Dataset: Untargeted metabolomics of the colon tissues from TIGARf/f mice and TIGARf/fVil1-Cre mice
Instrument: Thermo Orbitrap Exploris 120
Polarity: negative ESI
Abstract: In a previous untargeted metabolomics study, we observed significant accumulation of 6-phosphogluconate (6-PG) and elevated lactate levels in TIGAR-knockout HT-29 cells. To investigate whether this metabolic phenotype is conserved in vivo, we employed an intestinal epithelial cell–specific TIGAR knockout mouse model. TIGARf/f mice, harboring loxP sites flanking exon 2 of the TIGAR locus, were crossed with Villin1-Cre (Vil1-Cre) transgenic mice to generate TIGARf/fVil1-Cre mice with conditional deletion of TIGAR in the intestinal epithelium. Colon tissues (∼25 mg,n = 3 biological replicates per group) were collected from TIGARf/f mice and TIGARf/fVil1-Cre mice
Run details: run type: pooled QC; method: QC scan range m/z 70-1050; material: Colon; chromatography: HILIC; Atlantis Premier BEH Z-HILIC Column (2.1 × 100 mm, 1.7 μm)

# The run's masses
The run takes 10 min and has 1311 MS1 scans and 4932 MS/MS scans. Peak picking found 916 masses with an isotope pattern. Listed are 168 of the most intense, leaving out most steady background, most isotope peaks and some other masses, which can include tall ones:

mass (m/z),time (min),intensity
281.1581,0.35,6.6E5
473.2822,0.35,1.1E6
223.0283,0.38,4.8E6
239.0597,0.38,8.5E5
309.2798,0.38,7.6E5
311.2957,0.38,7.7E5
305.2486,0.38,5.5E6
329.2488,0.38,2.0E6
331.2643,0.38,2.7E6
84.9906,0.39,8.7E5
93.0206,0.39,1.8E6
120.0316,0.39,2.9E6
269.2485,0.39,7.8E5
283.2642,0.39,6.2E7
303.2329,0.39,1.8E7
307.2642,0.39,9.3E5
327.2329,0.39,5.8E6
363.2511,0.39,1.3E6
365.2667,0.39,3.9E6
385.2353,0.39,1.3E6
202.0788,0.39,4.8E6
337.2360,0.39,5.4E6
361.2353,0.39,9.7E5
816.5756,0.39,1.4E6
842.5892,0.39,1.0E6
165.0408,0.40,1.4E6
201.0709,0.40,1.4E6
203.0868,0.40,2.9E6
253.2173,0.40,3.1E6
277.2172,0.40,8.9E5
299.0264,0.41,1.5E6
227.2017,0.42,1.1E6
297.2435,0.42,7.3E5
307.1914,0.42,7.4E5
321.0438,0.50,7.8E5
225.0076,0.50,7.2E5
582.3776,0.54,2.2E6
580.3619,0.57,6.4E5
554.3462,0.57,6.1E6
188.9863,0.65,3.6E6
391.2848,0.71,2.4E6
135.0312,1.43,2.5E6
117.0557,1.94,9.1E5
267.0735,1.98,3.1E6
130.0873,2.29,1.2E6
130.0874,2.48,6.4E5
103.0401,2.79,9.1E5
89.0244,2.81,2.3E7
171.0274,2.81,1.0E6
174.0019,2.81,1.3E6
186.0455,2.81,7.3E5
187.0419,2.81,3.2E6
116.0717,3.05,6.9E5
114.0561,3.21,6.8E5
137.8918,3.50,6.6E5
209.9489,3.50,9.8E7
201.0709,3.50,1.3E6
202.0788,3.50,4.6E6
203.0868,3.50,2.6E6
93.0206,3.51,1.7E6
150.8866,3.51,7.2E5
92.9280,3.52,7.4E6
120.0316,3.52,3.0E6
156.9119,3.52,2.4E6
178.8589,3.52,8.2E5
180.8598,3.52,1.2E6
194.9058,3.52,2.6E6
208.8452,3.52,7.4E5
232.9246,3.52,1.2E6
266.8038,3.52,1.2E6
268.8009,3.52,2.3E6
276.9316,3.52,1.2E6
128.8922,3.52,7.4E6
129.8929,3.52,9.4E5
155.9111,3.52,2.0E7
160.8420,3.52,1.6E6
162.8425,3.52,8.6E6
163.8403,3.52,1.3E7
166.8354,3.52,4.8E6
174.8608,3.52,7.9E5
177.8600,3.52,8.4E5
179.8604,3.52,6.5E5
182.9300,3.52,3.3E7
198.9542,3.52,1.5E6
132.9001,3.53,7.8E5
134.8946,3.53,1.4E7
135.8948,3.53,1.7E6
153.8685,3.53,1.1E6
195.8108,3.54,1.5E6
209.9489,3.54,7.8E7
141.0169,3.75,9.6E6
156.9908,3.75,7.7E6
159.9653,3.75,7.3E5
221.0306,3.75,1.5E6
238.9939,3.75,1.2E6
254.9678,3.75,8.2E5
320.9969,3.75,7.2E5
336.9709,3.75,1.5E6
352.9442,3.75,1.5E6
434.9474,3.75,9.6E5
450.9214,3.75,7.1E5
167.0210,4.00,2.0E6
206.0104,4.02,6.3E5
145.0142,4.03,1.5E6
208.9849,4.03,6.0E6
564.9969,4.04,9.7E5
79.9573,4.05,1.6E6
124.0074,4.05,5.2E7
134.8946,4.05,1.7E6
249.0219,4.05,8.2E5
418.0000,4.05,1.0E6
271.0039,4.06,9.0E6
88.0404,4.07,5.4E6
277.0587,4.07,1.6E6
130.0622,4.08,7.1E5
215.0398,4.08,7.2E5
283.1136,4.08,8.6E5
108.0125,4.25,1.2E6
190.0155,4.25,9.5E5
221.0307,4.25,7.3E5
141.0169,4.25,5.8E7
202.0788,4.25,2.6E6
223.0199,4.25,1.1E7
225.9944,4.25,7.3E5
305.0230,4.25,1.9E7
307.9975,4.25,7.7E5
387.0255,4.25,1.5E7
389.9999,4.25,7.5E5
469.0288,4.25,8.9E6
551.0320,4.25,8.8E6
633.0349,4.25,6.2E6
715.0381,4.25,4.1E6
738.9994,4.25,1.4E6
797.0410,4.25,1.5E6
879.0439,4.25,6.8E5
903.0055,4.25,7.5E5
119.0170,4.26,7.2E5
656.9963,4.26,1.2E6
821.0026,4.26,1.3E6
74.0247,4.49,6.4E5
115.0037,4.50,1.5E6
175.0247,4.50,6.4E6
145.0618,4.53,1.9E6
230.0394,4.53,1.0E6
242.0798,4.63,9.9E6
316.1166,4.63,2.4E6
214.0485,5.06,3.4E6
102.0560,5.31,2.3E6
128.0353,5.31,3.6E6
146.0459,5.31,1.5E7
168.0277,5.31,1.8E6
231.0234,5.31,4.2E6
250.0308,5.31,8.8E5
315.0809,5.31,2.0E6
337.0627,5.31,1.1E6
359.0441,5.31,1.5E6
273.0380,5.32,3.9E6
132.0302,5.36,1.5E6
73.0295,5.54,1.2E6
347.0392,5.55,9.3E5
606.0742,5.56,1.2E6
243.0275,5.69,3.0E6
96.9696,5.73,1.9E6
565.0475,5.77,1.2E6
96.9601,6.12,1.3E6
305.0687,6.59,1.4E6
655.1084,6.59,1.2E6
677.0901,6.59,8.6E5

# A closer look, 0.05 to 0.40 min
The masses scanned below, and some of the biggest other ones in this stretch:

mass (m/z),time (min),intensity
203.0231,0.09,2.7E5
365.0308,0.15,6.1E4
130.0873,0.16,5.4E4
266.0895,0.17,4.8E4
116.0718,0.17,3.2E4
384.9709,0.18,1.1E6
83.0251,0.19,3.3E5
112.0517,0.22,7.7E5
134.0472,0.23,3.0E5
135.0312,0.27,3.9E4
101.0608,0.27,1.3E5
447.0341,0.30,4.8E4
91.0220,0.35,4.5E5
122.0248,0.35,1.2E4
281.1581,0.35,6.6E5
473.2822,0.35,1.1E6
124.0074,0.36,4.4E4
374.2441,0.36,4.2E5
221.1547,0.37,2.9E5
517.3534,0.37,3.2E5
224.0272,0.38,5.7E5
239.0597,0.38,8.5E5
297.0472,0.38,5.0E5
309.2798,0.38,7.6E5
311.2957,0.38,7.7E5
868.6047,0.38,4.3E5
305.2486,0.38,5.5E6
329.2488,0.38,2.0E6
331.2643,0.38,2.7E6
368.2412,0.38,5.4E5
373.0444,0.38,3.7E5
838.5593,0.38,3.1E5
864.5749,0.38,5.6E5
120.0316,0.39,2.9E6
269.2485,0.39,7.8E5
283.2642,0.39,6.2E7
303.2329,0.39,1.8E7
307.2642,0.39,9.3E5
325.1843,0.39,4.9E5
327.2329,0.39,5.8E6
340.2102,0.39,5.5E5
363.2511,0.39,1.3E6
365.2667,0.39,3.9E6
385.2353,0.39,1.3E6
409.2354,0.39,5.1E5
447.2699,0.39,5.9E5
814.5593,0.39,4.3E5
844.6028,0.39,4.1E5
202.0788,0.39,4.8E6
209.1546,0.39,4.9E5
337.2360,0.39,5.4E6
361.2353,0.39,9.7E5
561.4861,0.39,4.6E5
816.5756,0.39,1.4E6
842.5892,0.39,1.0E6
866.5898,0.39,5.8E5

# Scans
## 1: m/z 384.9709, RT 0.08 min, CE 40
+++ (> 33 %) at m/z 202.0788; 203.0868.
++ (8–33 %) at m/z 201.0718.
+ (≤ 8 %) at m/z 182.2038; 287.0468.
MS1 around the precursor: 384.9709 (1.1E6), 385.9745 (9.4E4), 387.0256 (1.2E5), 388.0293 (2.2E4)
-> Ranked ion formulas (unconfirmed): C16H11Cl2O5S-, score 0.17.

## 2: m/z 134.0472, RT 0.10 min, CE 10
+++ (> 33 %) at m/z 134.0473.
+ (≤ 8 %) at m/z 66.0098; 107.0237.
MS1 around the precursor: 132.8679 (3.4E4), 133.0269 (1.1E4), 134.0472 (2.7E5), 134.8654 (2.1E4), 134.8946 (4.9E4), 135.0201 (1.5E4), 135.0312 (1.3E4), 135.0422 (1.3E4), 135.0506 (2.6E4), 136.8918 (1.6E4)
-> Ion formula C5H4N5-; adduct and structure open. (p = 1.00)

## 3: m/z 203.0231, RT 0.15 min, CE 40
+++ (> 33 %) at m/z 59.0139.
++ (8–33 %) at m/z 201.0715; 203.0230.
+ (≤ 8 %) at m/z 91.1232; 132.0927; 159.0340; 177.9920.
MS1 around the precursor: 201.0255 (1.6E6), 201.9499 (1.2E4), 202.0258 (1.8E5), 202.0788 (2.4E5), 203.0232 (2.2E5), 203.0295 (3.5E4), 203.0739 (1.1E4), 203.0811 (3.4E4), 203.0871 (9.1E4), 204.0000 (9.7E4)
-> Ranked ion formulas (unconfirmed): C4H11O7S-, score 0.40. Small ions: 59.0139 C2H3O2-.

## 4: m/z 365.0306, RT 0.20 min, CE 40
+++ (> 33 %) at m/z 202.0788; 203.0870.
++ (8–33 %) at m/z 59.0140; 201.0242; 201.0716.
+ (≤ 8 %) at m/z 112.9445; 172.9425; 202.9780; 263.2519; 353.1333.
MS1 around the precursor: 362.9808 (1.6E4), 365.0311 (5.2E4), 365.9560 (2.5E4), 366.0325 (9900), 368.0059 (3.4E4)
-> Ranked ion formulas (unconfirmed): C22H12Cl2F-, score 0.24. Small ions: 59.0140 C2H3O2-.

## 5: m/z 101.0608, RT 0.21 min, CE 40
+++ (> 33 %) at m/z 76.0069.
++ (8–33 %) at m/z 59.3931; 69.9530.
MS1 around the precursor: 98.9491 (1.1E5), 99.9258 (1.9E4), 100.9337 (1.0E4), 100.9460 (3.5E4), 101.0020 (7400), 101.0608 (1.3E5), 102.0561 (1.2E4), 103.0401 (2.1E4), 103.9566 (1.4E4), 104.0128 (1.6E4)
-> Ion formula C5H9O2-; adduct and structure open. A better scan would help confirm this. Some main peaks are unassigned, so the spectrum may be mixed.

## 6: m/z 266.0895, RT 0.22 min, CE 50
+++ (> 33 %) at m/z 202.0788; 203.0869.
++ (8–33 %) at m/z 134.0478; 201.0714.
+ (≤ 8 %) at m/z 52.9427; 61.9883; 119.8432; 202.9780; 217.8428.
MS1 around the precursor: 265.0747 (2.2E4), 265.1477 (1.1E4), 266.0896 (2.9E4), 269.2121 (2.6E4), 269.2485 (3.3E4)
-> Tentative composition C10H12N5O4-. Some main peaks are unassigned, so the spectrum may be mixed.

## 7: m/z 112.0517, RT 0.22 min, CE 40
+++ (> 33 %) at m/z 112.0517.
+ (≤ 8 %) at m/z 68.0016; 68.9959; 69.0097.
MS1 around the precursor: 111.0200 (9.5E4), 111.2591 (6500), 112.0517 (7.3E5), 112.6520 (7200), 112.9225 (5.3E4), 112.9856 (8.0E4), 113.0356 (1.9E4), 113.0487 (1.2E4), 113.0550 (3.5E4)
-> Ion C4H6N3O-, likely [M-H]- of C4H7N3O; structure open. (p = 0.98).
Annotated peaks: 112.0517 precursor; 69.0097 C2HN2O- (loss of C2H5N); 68.0016 C2N2O-•
Candidates for C4H7N3O [M-H]-, with the chance of each: 3-cyano-1,1-dimethylurea, CN(C)C(=O)NC#N: 0.10; Creatinine, CN1CC(=O)NC1=N: 0.10; none of these: 0.80

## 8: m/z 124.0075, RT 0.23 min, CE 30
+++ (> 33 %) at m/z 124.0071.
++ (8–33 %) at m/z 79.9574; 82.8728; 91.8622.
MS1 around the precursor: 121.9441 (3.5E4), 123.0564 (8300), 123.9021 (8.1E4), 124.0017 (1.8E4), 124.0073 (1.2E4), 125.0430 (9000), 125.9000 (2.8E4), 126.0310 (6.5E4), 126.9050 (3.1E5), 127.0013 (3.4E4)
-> Tentative composition C2H6NO3S-. The spectrum may be mixed.

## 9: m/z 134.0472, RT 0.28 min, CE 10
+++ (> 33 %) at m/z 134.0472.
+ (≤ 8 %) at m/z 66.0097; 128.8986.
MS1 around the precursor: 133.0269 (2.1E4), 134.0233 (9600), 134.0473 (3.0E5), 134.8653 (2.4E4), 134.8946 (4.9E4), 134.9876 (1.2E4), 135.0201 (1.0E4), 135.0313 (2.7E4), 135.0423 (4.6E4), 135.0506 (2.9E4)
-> Ion formula C5H4N5-; adduct and structure open. A better scan would help confirm this.

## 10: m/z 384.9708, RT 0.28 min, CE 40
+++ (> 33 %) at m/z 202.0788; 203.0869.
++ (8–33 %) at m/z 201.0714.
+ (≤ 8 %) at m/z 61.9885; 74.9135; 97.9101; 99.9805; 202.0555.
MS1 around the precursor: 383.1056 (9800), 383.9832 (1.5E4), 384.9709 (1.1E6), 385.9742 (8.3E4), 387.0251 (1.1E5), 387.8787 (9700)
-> Ranked ion formulas (unconfirmed): C16H11Cl2O5S-, score 0.18.

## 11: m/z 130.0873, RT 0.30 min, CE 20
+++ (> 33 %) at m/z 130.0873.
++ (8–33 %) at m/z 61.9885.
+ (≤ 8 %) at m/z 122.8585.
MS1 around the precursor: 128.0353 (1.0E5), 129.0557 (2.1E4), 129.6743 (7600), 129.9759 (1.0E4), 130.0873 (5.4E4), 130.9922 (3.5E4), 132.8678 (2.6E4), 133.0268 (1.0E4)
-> Tentative composition C6H12NO2-. A better scan would help confirm this.

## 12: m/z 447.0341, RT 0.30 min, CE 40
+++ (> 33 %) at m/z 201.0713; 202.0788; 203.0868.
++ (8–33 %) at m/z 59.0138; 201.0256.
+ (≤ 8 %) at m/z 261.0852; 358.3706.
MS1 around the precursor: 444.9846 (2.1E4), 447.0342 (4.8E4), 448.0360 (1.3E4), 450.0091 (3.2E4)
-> Small ions: 59.0138 C2H3O2-.

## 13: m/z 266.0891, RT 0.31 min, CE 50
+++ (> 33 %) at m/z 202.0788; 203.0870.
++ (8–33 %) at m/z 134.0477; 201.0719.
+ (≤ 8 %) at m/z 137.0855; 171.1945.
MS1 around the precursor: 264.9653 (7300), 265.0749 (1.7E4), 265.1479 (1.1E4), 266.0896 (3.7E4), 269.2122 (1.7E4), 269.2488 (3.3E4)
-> Tentative composition C10H12N5O4-. Some main peaks are unassigned, so the spectrum may be mixed.

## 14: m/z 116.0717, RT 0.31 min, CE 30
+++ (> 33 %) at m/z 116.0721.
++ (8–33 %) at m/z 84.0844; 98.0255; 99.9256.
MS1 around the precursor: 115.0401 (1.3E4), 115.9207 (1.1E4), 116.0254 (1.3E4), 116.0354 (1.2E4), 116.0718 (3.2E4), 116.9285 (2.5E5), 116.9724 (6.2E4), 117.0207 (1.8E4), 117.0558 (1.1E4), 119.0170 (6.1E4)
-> Ion formula C5H10NO2-; adduct and structure open. The spectrum may be mixed.

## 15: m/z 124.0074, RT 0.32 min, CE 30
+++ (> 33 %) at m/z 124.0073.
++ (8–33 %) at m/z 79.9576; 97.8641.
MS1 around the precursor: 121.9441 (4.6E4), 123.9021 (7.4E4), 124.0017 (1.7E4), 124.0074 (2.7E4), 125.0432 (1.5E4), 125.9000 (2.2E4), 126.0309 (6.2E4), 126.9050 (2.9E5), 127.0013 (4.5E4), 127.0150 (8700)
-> Ion C2H6NO3S-, likely [M-H]- of C2H7NO3S; structure open. A better scan would help confirm this. (p = 0.85) The spectrum may be mixed.
Candidates for C2H7NO3S [M-H]-, with the chance of each: Taurine, NCCS(=O)(=O)O: 0.39; dimethylsulfamic acid, CN(C)S(=O)(=O)O: 0.04; ethylsulfamic acid, CCNS(=O)(=O)O: 0.03; 1-aminoethanesulfonic acid, CC(N)S(=O)(=O)O: 0.03; none of these: 0.51

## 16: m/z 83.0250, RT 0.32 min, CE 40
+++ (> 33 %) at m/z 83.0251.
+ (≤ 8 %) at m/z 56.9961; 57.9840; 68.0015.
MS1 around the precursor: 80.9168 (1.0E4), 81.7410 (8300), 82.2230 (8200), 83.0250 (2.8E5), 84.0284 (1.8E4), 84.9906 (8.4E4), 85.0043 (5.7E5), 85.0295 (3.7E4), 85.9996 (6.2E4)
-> Ion C3H3N2O-, likely [M-H]- of C3H4N2O; structure open. (p = 0.92).
Annotated peaks: 83.0251 precursor; 68.0015 C2N2O-•
Candidates for C3H4N2O [M-H]-, with the chance of each: 1,3-Dihydroimidazol-2-one, O=c1[nH]cc[nH]1: 0.14; none of these: 0.86

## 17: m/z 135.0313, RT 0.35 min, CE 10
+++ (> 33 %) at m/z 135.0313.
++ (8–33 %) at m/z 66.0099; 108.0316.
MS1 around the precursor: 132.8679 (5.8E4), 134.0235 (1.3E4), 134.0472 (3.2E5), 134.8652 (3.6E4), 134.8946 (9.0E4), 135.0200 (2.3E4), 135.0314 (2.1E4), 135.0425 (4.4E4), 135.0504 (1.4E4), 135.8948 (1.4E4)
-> Tentative composition C5H3N4O-. The spectrum may be mixed.

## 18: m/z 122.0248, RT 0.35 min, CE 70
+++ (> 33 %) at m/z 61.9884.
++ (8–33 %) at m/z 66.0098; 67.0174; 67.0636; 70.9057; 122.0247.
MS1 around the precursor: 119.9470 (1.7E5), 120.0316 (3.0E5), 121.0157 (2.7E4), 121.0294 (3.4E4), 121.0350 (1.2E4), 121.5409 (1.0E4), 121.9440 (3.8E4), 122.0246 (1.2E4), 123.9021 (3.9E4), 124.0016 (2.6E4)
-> Tentative composition C6H4NO2-. Some main peaks are unassigned, so the spectrum may be mixed. The spectrum may be mixed.

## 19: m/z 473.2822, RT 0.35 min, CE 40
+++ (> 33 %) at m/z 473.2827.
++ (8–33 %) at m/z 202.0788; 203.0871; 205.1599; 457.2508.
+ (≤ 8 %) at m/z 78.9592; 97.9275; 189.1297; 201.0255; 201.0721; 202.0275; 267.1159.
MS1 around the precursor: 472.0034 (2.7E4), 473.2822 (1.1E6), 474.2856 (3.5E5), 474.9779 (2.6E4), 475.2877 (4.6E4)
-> Ion C28H42O4P-, likely [M-H]- of C28H43O4P; structure open. (p = 0.96).
Annotated peaks: 473.2827 precursor; 457.2508 C27H38O4P- (loss of CH4); 267.1159 C14H20O3P-; 205.1599 C14H21O-; 189.1297 C13H17O-
Candidates for C28H43O4P [M-H]-, with the chance of each: bis(2,4-ditert-butylphenyl) hydrogen phosphate, CC(C)(C)c1ccc(OP(=O)(O)Oc2ccc(C(C)(C)C)cc2C(C)(C)C)c(C(C)(C)C)c1: 0.24; bis(3,5-ditert-butyl-4-hydroxyphenyl)phosphinic acid, CC(C)(C)c1cc(P(=O)(O)c2cc(C(C)(C)C)c(O)c(C(C)(C)C)c2)cc(C(C)(C)C)c1O: 0.22; bis(3,5-ditert-butylphenyl) hydrogen phosphate, CC(C)(C)c1cc(OP(=O)(O)Oc2cc(C(C)(C)C)cc(C(C)(C)C)c2)cc(C(C)(C)C)c1: 0.09; CC(C)(C)CC(C)(C)c1ccc(OP(=O)(O)Oc2ccc(C(C)(C)CC(C)(C)C)cc2)cc1: 0.06; none of these: 0.39

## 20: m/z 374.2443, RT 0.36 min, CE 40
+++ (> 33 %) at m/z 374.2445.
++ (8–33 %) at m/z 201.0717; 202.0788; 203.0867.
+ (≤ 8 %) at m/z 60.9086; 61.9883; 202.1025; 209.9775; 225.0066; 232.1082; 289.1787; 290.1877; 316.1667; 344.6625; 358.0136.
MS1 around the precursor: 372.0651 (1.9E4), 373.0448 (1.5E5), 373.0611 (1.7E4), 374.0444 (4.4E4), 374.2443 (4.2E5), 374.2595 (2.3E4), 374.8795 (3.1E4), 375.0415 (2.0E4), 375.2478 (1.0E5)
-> Ranked ion formulas (unconfirmed): C21H32N3O3-, score 0.52. If right, neutral C21H33N3O3, [M-H]-. Under C21H32N3O3-: peaks explained: 316.1667 C17H22N3O3-, 290.1877 C16H24N3O2-.

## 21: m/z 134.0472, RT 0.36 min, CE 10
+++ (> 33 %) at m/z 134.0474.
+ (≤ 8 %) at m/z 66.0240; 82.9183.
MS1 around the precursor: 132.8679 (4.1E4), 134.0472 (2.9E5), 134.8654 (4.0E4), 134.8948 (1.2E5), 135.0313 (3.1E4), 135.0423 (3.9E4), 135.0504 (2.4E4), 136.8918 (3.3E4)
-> Ion formula C5H4N5-; adduct and structure open. A better scan would help confirm this.

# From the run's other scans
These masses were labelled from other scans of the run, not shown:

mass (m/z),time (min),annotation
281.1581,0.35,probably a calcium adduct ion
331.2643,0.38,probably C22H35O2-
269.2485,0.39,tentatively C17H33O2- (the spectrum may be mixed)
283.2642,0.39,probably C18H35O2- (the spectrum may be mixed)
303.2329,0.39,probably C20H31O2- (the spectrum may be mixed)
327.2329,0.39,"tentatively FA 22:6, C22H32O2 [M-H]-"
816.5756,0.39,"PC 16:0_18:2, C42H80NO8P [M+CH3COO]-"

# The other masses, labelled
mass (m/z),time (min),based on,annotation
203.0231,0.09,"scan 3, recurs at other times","unassigned (perhaps background, or a peak's tail)"
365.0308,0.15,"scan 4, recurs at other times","unassigned (perhaps background, or a peak's tail)"
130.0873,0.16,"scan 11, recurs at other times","tentatively C6H12NO2- (perhaps background, or a peak's tail)"
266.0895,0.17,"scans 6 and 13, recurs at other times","tentatively C10H12N5O4- (the spectrum may be mixed) (perhaps background, or a peak's tail)"
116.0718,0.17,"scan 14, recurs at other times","probably C5H10NO2- (the spectrum may be mixed) (perhaps background, or a peak's tail)"
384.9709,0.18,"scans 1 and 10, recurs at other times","unassigned (perhaps background, or a peak's tail)"
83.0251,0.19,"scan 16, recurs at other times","probably C3H4N2O [M-H]- (perhaps background, or a peak's tail)"
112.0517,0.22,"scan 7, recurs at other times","probably C4H7N3O [M-H]- (perhaps background, or a peak's tail)"
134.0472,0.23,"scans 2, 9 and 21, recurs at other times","C5H4N5- (perhaps background, or a peak's tail)"
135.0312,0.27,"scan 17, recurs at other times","tentatively C5H3N4O- (the spectrum may be mixed) (perhaps background, or a peak's tail)"
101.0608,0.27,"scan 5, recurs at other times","probably C5H9O2- (the spectrum may be mixed) (perhaps background, or a peak's tail)"
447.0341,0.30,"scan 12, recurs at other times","unassigned (perhaps background, or a peak's tail)"
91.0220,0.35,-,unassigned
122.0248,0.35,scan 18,tentatively C6H4NO2- (the spectrum may be mixed)
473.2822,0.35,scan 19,probably C28H43O4P [M-H]-
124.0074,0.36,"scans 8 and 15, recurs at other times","probably C2H7NO3S [M-H]- (the spectrum may be mixed) (perhaps background, or a peak's tail)"
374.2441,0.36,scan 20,unassigned
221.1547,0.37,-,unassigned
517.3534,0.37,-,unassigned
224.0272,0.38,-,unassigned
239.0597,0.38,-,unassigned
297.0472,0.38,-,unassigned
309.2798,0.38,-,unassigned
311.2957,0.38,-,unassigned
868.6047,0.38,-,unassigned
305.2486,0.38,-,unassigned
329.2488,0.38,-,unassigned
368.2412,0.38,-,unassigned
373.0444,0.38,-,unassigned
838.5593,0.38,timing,probably [M-H+CH3COONa]- of the molecule that gives 816.5756 (PC 16:0_18:2)
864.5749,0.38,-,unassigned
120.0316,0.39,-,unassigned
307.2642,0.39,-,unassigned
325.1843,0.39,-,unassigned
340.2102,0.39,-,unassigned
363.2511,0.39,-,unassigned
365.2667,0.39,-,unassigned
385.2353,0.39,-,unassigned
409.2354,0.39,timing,probably [M-H+CH3COONa]- of the molecule that gives 327.2329 (tentatively FA 22:6)
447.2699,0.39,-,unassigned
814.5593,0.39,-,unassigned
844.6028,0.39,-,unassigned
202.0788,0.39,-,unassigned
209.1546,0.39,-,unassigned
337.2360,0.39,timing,probably [M-H+HCOONa]- of the molecule that gives 269.2485 (tentatively C17H34O2)
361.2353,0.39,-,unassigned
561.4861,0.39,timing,probably [2M+Na-2H]- of the molecule that gives 269.2485 (tentatively C17H34O2)
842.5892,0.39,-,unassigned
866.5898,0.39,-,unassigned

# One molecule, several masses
- At 0.39 min, 2 masses probably come from one molecule, tentatively FA 22:6 (C22H32O2): 327.2329 [M-H]- and 409.2354 [M-H+CH3COONa]-.
- At 0.39 min, 3 masses probably come from one molecule, C17H34O2: 269.2485 [M-H]-, 337.2360 [M-H+HCOONa]- and 561.4861 [2M+Na-2H]-.
- At 0.39 min, 2 masses probably come from one molecule, PC 16:0_18:2 (C42H80NO8P): 816.5756 [M+CH3COO]- and 838.5593 [M-H+CH3COONa]-.